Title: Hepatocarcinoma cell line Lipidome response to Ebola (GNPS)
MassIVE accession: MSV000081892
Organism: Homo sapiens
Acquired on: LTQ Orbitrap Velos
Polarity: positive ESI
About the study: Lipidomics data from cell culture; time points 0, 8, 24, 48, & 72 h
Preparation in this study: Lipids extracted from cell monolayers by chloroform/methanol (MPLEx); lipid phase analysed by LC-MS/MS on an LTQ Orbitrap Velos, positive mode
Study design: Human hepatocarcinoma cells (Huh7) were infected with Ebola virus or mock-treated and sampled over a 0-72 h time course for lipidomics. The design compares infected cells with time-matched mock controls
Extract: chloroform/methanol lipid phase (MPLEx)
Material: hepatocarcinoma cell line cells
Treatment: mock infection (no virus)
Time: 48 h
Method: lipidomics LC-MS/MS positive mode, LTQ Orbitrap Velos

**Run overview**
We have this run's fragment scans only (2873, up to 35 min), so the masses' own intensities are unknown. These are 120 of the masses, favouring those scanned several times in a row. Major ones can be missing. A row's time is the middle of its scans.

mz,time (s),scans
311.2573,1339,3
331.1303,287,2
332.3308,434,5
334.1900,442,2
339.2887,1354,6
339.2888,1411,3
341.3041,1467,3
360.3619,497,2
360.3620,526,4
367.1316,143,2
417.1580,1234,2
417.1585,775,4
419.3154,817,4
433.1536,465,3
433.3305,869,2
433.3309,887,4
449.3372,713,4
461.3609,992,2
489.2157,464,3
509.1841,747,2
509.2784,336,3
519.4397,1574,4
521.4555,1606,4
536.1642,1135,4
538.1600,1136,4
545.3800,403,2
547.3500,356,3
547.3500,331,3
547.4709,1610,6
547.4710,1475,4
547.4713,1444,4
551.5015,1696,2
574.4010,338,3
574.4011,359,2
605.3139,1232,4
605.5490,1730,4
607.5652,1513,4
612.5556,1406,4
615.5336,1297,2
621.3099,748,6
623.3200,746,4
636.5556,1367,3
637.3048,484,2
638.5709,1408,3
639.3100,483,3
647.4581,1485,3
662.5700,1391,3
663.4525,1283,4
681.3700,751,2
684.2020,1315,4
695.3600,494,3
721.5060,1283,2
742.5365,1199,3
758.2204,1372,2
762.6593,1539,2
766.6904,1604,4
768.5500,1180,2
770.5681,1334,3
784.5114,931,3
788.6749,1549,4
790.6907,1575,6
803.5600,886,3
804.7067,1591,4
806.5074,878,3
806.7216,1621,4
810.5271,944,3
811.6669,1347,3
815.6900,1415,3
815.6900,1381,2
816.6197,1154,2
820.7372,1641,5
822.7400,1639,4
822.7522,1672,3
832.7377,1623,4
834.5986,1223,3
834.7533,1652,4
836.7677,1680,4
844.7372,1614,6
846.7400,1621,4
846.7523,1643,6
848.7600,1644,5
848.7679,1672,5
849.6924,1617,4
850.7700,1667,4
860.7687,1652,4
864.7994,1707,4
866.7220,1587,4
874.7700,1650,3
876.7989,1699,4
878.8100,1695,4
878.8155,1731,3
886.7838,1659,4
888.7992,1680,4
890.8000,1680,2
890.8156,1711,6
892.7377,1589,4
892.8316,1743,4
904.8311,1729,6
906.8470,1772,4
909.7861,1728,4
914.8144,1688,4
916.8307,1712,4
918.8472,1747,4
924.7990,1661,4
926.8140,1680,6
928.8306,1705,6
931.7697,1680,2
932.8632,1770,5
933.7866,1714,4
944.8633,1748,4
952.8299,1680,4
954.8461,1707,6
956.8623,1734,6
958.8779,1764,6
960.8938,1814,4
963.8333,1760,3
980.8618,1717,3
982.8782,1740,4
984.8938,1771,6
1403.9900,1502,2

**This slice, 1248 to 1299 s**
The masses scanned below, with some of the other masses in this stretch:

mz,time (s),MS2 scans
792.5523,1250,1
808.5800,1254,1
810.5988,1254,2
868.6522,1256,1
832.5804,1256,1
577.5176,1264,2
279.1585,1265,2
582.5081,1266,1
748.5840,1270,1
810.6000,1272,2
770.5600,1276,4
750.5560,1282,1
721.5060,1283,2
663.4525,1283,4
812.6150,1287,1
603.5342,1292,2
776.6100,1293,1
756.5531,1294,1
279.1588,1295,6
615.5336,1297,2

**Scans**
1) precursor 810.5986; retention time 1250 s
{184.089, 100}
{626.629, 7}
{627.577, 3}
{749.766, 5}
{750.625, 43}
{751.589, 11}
Probably PC 38:4, C46H84NO8P, as [M+H]+.
Peaks: 751.589 C44H82NO6P+•

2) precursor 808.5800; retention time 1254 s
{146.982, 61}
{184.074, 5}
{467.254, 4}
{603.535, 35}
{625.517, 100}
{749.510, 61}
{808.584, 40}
Tentative composition C44H84NNaO8P+. Likely class: Glycerophospholipids.
Peaks: 146.982 C2H5NaO4P+; 467.254 C23H41NaO6P+; 603.535 C39H71O4+; 749.510 C41H75NaO8P+ (C3H9N lost); 808.584 precursor

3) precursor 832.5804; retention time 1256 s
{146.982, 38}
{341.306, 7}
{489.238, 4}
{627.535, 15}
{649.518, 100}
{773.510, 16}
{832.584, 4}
Appears at about the same time as scan 1, and together they fit one molecule, C46H84NO8P, as [M+H]+ there and [M+Na]+ here. A weak lead: PC 38:4, C46H84NO8P, [M+Na]+.
Peaks: 146.982 C2H5NaO4P+; 341.306 C21H41O3+; 489.238 C25H39NaO6P+; 627.535 C41H71O4+; 773.510 C43H75NaO8P+ (C3H9N lost); 832.584 precursor

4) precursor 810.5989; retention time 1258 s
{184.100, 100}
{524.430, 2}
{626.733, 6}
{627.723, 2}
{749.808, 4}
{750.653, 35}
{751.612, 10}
Tentative composition C46H85NO8P+. Likely class: Glycerophospholipids.

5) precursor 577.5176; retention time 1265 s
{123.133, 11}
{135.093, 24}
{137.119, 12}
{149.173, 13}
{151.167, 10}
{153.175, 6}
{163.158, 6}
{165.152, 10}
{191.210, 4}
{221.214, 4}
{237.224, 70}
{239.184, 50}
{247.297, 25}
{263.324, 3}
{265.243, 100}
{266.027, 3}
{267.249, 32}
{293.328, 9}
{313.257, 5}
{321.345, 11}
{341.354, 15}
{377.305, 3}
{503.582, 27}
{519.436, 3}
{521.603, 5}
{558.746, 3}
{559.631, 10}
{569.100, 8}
Ion formula C37H69O4+; adduct and structure open. A better scan would help confirm this. Much of the strong signal is not assigned to this ion.

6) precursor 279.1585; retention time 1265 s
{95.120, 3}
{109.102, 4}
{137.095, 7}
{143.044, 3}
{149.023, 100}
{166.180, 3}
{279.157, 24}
[M+H]+ of C16H22O4; a weak lead is Dibutyl phthalate, CCCCOC(=O)c1ccccc1C(=O)OCCCC or something close to it. Likely class: Benzene and substituted derivatives.
Peaks: 137.095 C9H13O+; 149.023 C8H5O3+; 279.157 precursor

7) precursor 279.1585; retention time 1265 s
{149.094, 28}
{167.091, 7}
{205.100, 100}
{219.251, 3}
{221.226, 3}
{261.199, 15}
Ion formula C16H23O4+; adduct and structure open. A better scan would help confirm this.

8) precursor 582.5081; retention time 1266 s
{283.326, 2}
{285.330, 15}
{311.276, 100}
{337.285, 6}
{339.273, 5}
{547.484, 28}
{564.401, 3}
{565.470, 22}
Ion formula C35H68NO5+; adduct and structure open. A better scan would help confirm this.

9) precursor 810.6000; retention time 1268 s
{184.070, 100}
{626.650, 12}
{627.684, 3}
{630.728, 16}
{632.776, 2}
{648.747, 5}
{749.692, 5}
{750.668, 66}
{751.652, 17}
Tentative composition C46H85NO8P+.

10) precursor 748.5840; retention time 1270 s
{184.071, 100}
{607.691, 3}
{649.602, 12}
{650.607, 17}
Ion formula C41H83NO8P+; adduct and structure open.

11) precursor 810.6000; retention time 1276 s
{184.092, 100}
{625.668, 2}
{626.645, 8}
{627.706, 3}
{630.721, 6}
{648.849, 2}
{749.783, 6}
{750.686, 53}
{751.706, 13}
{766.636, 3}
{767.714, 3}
Tentative composition C46H85NO8P+. A better scan would help confirm this. Much of the strong signal is not assigned to this ion.

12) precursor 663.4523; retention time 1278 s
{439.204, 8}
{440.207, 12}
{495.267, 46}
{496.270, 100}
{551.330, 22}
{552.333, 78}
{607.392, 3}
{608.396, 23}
[M+H]+ of C42H63O4P, probably Tris(2,4-di-tert-butylphenyl)phosphate, CC(C)(C)c1ccc(OP(=O)(Oc2ccc(C(C)(C)C)cc2C(C)(C)C)Oc2ccc(C(C)(C)C)cc2C(C)(C)C)c(C(C)(C)C)c1.

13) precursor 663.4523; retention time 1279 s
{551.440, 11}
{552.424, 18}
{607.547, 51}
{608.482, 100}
Ion formula C42H64O4P+; adduct and structure open. A better scan would help confirm this.

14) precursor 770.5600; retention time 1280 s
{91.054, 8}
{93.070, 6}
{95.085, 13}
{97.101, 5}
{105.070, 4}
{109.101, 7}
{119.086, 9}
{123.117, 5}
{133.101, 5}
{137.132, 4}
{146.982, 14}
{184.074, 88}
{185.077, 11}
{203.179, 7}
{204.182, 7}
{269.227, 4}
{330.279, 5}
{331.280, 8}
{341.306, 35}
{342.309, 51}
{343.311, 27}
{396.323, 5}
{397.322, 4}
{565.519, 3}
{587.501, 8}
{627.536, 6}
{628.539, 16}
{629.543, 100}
Losses from the precursor: C2H8NO4P to 629.543. Low-mass fragments fit 133.101 C10H13+, 119.086 C9H11+, 109.101 C8H13+, 97.101 C7H13+, 95.085 C7H11+, 93.070 C7H9+, 91.054 C7H7+.

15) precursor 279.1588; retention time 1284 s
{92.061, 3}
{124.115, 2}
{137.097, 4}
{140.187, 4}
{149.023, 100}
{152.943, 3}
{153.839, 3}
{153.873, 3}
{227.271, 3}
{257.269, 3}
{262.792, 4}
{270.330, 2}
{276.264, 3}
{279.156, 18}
Ion C16H23O4+, likely [M+H]+ of C16H22O4; structure open. Likely class: Benzene and substituted derivatives.
Structure candidates for C16H22O4 [M+H]+, most likely first: Dibutyl phthalate, CCCCOC(=O)c1ccccc1C(=O)OCCCC: 23%; Diisobutyl phthalate, CC(C)COC(=O)c1ccccc1C(=O)OCC(C)C: 9%; Octyl hydrogen phthalate, CCCCCCCCOC(=O)c1ccccc1C(=O)O: 7%; not listed: 61%
Peaks: 149.023 C8H5O3+; 279.156 precursor

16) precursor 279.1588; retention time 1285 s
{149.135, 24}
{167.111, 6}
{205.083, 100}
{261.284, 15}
Ion formula C16H23O4+; adduct and structure open. A better scan would help confirm this. Much of the strong signal is not assigned to this ion.

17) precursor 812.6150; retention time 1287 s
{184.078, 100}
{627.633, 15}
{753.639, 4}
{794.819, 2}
Ion formula C46H87NO8P+; adduct and structure open. Much of the strong signal is not assigned to this ion.

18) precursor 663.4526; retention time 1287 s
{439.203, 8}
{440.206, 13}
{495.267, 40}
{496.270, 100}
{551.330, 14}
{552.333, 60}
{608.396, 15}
[M+H]+ of C42H63O4P, probably Tris(2,4-di-tert-butylphenyl)phosphate, CC(C)(C)c1ccc(OP(=O)(Oc2ccc(C(C)(C)C)cc2C(C)(C)C)Oc2ccc(C(C)(C)C)cc2C(C)(C)C)c(C(C)(C)C)c1.

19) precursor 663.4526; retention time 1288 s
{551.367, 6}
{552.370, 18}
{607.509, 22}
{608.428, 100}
Ion formula C42H64O4P+; adduct and structure open. A better scan would help confirm this.

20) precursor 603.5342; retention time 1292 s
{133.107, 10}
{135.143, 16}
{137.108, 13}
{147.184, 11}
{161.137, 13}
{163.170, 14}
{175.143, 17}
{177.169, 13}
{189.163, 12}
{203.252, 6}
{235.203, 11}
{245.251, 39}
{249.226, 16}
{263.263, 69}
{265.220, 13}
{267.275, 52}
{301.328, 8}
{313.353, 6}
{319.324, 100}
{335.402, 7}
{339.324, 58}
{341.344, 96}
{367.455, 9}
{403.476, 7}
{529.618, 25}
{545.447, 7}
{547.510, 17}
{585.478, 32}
Ion formula C39H71O4+; adduct and structure open. A better scan would help confirm this.

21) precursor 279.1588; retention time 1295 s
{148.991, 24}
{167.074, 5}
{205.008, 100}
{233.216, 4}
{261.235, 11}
Ion formula C16H23O4+; adduct and structure open. A better scan would help confirm this. Much of the strong signal is not assigned to this ion.

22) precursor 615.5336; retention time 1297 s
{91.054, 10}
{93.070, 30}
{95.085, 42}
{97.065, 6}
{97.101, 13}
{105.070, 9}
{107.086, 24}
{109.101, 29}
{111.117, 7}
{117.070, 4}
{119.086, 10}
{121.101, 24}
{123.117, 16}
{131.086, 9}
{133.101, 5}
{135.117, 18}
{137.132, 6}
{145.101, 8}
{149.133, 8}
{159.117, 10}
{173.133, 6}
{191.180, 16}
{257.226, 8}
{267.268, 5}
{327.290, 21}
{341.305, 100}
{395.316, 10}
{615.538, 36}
Tentative composition C40H71O4+. Likely class: Glycerolipids.
Peaks: 91.054 C7H7+; 93.070 C7H9+; 95.085 C7H11+; 97.065 C6H9O+; 97.101 C7H13+; 105.070 C8H9+; 107.086 C8H11+; 109.101 C8H13+; 111.117 C8H15+; 119.086 C9H11+; 121.101 C9H13+; 123.117 C9H15+; 131.086 C10H11+; 133.101 C10H13+; 135.117 C10H15+; 137.132 C10H17+; 145.101 C11H13+; 149.133 C11H17+; 159.117 C12H15+; 173.133 C13H17+; 191.180 C14H23+; 257.226 C19H29+; 267.268 C18H35O+; 327.290 C20H39O3+; 341.305 C21H41O3+; 395.316 C24H43O4+; 615.538 precursor

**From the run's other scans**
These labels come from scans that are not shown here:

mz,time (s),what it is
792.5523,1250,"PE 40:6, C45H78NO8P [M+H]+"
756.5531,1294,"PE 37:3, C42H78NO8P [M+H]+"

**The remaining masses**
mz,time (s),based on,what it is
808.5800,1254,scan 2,tentatively C44H84NNaO8P+
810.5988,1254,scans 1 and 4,"likely PC 38:4, C46H84NO8P [M+H]+"
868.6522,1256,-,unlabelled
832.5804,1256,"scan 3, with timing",probably [M+Na]+ of the molecule that gives 810.5988 (likely PC 38:4)
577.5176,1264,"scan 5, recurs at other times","probably C37H69O4+ (the spectrum may be mixed) (perhaps background, or a peak's tail)"
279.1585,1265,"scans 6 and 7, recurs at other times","tentatively Dibutyl phthalate or an isomer, C16H22O4 [M+H]+, usually a lab contaminant (perhaps background, or a peak's tail)"
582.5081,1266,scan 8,probably C35H68NO5+
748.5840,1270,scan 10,probably C41H83NO8P+
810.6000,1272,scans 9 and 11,tentatively C46H85NO8P+
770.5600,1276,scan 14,unlabelled
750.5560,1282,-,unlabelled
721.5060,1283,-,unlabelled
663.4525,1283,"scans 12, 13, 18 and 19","likely Tris(2,4-di-tert-butylphenyl)phosphate, C42H63O4P [M+H]+, usually a lab contaminant"
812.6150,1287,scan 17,probably C46H87NO8P+ (the spectrum may be mixed)
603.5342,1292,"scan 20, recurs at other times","probably C39H71O4+ (perhaps background, or a peak's tail)"
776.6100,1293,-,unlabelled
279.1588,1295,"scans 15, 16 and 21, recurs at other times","probably C16H22O4 [M+H]+ (perhaps background, or a peak's tail)"
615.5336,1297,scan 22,tentatively C40H71O4+

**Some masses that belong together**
- At 1254 s, 2 masses probably come from one molecule, likely PC 38:4 (C46H84NO8P): 810.5988 [M+H]+ and 832.5804 [M+Na]+.